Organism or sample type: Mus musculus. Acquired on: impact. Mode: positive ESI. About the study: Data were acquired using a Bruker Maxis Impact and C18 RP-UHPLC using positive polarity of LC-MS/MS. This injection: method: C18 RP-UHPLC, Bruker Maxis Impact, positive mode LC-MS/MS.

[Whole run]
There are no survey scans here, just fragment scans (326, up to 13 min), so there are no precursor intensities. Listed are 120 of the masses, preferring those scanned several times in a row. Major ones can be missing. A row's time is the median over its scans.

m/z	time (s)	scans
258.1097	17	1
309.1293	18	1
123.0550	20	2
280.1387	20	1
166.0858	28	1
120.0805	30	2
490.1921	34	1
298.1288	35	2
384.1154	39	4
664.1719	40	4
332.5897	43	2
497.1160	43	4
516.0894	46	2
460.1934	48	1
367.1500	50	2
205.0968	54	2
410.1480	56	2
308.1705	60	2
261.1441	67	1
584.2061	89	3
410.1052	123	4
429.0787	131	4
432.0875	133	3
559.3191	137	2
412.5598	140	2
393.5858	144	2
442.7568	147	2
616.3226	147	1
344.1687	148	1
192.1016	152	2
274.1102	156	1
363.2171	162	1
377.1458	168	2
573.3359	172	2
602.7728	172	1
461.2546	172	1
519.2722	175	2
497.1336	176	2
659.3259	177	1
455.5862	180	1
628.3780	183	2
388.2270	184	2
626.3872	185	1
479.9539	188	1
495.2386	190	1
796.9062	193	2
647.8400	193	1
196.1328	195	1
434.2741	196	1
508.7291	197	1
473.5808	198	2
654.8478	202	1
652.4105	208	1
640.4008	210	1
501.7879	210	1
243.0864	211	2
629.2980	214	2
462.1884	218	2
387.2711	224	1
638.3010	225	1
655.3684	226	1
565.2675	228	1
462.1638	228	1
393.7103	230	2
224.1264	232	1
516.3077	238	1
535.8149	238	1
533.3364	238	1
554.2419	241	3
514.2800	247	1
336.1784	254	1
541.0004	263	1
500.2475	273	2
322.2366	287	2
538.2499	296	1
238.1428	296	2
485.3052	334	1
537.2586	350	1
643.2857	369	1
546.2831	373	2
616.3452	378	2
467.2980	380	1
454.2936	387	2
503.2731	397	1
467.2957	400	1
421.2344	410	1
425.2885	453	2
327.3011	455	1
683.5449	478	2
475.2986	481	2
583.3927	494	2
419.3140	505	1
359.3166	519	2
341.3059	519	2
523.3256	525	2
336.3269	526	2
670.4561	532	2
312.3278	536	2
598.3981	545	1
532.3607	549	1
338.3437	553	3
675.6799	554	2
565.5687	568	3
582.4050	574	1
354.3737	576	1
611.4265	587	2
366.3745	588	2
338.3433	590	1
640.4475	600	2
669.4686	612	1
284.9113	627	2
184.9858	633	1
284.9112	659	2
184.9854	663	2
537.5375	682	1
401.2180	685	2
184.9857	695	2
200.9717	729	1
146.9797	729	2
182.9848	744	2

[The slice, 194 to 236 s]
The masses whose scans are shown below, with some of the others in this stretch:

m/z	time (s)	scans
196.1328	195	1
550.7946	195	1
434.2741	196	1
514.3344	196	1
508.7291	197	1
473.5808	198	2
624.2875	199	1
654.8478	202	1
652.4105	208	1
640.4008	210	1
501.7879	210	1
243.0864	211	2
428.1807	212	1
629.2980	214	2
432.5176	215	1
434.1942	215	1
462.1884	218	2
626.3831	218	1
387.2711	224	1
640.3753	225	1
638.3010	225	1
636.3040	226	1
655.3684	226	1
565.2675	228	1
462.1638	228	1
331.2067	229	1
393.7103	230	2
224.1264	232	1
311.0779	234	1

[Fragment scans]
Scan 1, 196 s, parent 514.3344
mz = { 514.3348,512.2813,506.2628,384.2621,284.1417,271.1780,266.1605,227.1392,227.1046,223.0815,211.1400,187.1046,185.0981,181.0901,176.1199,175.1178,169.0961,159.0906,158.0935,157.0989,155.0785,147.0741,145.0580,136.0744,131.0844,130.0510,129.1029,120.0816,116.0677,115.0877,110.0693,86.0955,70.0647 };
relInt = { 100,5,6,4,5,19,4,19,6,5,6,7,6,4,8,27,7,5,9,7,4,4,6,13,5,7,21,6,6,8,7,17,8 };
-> Ion C23H44N7O6+, likely [M+H]+ of C23H43N7O6; structure open. This scan alone may not settle the call. (p = 0.73).
Assigned peaks: 70.0647: C4H8N+; 86.0955: C5H12N+; 110.0693: C5H8N3+; 115.0877: C5H11N2O+; 120.0816: C8H10N+; 129.1029: C6H13N2O+; 130.0510: C5H8NO3+; 131.0844: C10H11+; 136.0744: C8H10NO+; 157.0989: C12H13+; 159.0906: C10H11N2+; 169.0961: C8H13N2O2+; 175.1178: C6H15N4O2+; 211.1400: C6H19N4O4+; 223.0815: C9H11N4O3+; 227.1392: C11H19N2O3+; 514.3348: C23H44N7O6+ precursor

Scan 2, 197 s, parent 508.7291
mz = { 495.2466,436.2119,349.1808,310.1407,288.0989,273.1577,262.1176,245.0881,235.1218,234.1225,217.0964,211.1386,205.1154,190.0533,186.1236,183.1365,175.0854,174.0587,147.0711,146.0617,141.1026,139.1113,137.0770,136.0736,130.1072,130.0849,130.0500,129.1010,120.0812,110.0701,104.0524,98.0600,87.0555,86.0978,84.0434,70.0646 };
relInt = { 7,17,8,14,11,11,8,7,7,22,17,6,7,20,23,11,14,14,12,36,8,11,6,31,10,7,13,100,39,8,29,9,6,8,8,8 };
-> Low-mass fragments fit 87.0555 C3H7N2O+, 86.0978 C5H12N+, 70.0646 C4H8N+.

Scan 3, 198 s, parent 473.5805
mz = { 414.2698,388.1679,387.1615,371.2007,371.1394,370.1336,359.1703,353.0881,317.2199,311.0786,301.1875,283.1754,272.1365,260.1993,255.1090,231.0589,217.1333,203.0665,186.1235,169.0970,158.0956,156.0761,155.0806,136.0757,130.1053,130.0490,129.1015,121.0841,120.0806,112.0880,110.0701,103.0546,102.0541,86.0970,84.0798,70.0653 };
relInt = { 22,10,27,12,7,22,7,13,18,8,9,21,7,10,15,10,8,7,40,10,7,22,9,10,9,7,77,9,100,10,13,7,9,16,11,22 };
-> Low-mass fragments fit 102.0541 C4H8NO2+, 86.0970 C5H12N+, 84.0798 C5H10N+, 70.0653 C4H8N+.

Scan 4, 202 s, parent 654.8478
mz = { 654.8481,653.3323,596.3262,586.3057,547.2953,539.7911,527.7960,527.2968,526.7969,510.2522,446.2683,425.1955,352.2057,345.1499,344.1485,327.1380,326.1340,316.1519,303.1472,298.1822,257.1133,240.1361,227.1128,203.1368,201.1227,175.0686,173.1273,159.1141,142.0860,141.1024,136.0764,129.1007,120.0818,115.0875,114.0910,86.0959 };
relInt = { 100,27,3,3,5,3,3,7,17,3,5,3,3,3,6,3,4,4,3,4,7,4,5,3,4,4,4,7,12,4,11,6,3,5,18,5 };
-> Low-mass fragments fit 115.0875 C5H11N2O+, 86.0959 C5H12N+.

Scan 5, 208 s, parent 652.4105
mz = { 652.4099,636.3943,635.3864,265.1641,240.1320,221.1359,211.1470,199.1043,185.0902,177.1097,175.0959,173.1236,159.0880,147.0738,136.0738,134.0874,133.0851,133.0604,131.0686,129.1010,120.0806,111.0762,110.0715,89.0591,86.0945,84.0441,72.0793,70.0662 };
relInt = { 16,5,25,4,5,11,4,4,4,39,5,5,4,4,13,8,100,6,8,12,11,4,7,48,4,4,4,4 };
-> Likely HO-PEG14-OH, OCCOCCOCCOCCOCCOCCOCCOCCOCCOCCOCCOCCOCCOCCO (C28H58O15, [M+NH4]+). (p = 0.82). Class: Organooxygen compounds.
Ranked candidates for C28H58O15 [M+NH4]+: HO-PEG14-OH, OCCOCCOCCOCCOCCOCCOCCOCCOCCOCCOCCOCCOCCOCCO 82%; none of these 18%
Assigned peaks: 89.0591: C4H9O2+; 131.0686: C6H11O3+; 133.0851: C6H13O3+; 175.0959: C8H15O4+; 177.1097: C8H17O4+; 211.1470: C16H19+; 221.1359: C10H21O5+; 635.3864: C28H59O15+ (loss of NH3); 652.4099: C28H62NO15+ precursor

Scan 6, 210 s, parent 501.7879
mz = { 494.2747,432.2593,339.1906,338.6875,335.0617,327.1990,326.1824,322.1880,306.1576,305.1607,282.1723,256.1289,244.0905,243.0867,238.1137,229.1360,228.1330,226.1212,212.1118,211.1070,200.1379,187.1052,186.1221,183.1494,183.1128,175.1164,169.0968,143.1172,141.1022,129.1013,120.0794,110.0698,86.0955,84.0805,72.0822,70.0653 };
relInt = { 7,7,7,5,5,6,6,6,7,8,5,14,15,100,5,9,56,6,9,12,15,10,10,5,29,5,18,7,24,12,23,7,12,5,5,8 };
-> Low-mass fragments fit 86.0955 C5H12N+, 70.0653 C4H8N+.

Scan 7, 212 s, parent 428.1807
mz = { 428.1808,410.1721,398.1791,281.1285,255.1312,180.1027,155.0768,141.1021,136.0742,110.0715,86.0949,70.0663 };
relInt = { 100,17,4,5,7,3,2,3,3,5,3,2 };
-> Neutral losses: H2O to 410.1721. Formula candidates: C22H26N3O6+, score 0.80. The first would be C22H25N3O6 as [M+H]+. If C22H26N3O6+: fragments: 410.1721 C22H24N3O5+, 281.1285 C17H17N2O2+, 255.1312 C12H19N2O4+, 180.1027 C10H14NO2+, 141.1021 C7H13N2O+, 136.0742 C8H10NO+, 110.0715 C5H8N3+, 86.0949 C5H12N+, 70.0663 C4H8N+.

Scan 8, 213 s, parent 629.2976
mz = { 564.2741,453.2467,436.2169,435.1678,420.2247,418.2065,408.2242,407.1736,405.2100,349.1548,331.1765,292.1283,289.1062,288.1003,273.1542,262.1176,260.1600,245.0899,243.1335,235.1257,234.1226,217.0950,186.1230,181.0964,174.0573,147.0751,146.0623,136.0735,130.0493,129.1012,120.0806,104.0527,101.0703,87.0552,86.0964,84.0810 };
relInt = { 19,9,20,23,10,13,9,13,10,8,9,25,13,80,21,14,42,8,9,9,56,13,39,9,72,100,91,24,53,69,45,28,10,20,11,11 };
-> Low-mass fragments fit 101.0703 C4H9N2O+, 87.0552 C3H7N2O+, 86.0964 C5H12N+, 84.0810 C5H10N+.

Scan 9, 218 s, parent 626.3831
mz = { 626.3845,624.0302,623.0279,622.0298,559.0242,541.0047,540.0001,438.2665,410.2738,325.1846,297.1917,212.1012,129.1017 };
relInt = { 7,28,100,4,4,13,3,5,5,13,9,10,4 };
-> Ion formula probably C29H52N7O8+. Much of the strong signal is not assigned to this ion.

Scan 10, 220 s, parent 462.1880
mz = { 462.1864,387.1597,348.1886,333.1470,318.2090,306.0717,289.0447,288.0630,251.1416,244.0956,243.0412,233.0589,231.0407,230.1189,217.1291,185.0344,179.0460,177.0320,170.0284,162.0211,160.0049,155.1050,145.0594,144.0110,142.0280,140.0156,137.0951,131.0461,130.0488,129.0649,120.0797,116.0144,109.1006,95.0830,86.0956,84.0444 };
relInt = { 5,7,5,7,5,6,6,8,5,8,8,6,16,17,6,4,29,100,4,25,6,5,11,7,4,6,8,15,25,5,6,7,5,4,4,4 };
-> Ion C19H32N3O8S+, likely [M+H]+ of C19H31N3O8S; structure open. (p = 0.83).
Assigned peaks: 84.0444: C4H6NO+; 86.0956: C5H12N+; 109.1006: C8H13+; 120.0797: C8H10N+; 129.0649: C5H9N2O2+; 130.0488: C5H8NO3+; 131.0461: C4H7N2O3+; 137.0951: C9H13O+; 140.0156: C6H6NOS+; 144.0110: C5H6NO2S+; 145.0594: C5H9N2O3+; 160.0049: C5H6NO3S+; 162.0211: C5H8NO3S+; 288.0630: C10H14N3O5S+ (loss of C9H18O3); 289.0447: C10H13N2O6S+ (loss of C9H19NO2); 306.0717: C10H16N3O6S+ (loss of C9H16O2); 318.2090: C16H32NO3S+ (loss of C3N2O5); 333.1470: C14H25N2O5S+ (loss of C5H7NO3); 348.1886: C18H26N3O4+; 387.1597: C17H27N2O6S+ (loss of C2H5NO2); 462.1864: C19H32N3O8S+ precursor

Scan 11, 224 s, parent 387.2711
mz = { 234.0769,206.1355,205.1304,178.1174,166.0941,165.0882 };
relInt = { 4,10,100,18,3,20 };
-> Ion formula probably C20H36N4NaO2+. This scan alone may not settle the call. (p = 0.76).
Assigned peaks: 165.0882: C8H14NaO2+; 205.1304: C10H18N2NaO+ (loss of C10H18N2O)

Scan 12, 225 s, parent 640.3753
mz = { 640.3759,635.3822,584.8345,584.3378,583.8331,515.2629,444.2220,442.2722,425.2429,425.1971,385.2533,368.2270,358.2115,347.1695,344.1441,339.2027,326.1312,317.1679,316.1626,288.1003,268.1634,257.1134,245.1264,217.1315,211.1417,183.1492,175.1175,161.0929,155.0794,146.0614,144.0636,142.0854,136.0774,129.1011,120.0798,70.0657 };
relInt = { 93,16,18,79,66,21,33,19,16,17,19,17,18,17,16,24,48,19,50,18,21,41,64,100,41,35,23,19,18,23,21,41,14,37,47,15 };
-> Low-mass fragments fit 70.0657 C4H8N+.

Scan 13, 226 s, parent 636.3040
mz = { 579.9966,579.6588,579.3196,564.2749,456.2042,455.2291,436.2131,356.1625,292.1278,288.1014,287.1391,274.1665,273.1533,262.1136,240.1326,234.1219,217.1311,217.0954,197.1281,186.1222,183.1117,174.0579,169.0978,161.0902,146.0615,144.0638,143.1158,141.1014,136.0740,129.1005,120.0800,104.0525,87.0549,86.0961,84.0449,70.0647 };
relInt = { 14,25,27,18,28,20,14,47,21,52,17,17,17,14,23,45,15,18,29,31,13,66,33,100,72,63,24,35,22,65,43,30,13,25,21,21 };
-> Low-mass fragments fit 161.0902 C6H13N2O3+, 87.0549 C3H7N2O+, 86.0961 C5H12N+, 84.0449 C4H6NO+, 70.0647 C4H8N+.

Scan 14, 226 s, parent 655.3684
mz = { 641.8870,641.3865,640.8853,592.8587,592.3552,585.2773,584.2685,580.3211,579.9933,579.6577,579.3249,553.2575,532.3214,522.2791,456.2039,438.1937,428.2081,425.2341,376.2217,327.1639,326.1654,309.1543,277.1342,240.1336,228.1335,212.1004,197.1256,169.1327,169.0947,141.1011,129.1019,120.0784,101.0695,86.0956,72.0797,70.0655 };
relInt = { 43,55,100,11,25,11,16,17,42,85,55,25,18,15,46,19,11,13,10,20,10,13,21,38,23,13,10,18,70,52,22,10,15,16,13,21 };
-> Low-mass fragments fit 101.0695 C4H9N2O+, 86.0956 C5H12N+, 72.0797 C4H10N+, 70.0655 C4H8N+.

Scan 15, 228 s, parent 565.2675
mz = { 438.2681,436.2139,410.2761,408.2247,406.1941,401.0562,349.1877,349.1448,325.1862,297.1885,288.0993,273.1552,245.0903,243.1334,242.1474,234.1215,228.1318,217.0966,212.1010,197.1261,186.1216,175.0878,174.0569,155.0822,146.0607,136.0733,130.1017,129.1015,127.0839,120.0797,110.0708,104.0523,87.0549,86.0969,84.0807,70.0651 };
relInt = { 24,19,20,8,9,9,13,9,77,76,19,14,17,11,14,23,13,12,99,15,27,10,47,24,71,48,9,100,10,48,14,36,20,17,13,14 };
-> Low-mass fragments fit 87.0549 C3H7N2O+, 86.0969 C5H12N+, 84.0807 C5H10N+, 70.0651 C4H8N+.

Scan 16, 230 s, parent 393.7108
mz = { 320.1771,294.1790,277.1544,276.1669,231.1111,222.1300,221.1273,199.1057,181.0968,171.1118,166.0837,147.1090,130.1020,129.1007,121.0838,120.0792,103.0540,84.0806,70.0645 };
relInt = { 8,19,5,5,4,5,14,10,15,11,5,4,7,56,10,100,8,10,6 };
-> Low-mass fragments fit 84.0806 C5H10N+, 70.0645 C4H8N+.

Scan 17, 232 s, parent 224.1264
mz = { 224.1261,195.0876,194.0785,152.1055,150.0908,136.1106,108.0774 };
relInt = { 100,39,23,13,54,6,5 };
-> Ion formula probably C12H18NO3+. (p = 0.81).
Assigned peaks: 136.1106: C9H14N+ (loss of C3H4O3); 150.0908: C9H12NO+ (loss of C3H6O2); 152.1055: C9H14NO+ (loss of C3H4O2); 194.0785: C10H12NO3+ (loss of C2H6); 224.1261: C12H18NO3+ precursor

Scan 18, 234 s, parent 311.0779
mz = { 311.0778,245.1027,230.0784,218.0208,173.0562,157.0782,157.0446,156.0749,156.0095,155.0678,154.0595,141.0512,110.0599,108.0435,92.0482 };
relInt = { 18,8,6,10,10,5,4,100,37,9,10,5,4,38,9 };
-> Likely Sulfadimethoxine, COc1cc(NS(=O)(=O)c2ccc(N)cc2)nc(OC)n1 (C12H14N4O4S, [M+H]+). (p = 0.73). Class: Benzene and substituted derivatives. This scan alone may not settle the call.
Ranked candidates for C12H14N4O4S [M+H]+: Sulfadimethoxine, COc1cc(NS(=O)(=O)c2ccc(N)cc2)nc(OC)n1 73%; Sulfadoxine, COc1ncnc(NS(=O)(=O)c2ccc(N)cc2)c1OC 7%; sulphamoprine, COc1cc(OC)nc(NS(=O)(=O)c2ccc(N)cc2)n1 6%; none of these 14%
Assigned peaks: 92.0482: C6H6N+; 108.0435: C6H6NO+; 154.0595: C6H8N3O2+ (loss of C6H7NO2S); 156.0749: C6H10N3O2+ (loss of C6H5NO2S); 173.0562: C6H9N2O4+ (loss of C6H6N2S); 245.1027: C12H13N4O2+ (loss of H2O2S); 311.0778: C12H15N4O4S+ precursor

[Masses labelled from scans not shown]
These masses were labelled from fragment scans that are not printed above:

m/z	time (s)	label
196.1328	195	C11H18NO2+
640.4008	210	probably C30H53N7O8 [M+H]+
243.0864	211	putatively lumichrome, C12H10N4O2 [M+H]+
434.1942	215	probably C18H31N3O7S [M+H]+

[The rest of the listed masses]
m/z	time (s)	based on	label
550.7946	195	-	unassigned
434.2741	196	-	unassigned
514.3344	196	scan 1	probably C23H43N7O6 [M+H]+
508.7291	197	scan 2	unassigned
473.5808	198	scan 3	unassigned
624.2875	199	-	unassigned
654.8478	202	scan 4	unassigned
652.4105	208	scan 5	likely HO-PEG14-OH, C28H58O15 [M+NH4]+, usually a lab contaminant
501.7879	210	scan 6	unassigned
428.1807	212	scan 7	unassigned
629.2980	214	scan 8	unassigned
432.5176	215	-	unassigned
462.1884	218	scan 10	probably C19H31N3O8S [M+H]+
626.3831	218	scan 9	tentatively C29H52N7O8+ (the spectrum may be mixed)
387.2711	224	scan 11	tentatively C20H36N4NaO2+
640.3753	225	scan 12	unassigned
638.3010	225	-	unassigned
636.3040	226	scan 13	unassigned
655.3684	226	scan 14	unassigned
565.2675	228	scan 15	unassigned
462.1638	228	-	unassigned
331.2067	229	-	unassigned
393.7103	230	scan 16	unassigned
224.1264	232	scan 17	tentatively C12H18NO3+
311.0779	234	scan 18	likely Sulfadimethoxine, C12H14N4O4S [M+H]+, often an added standard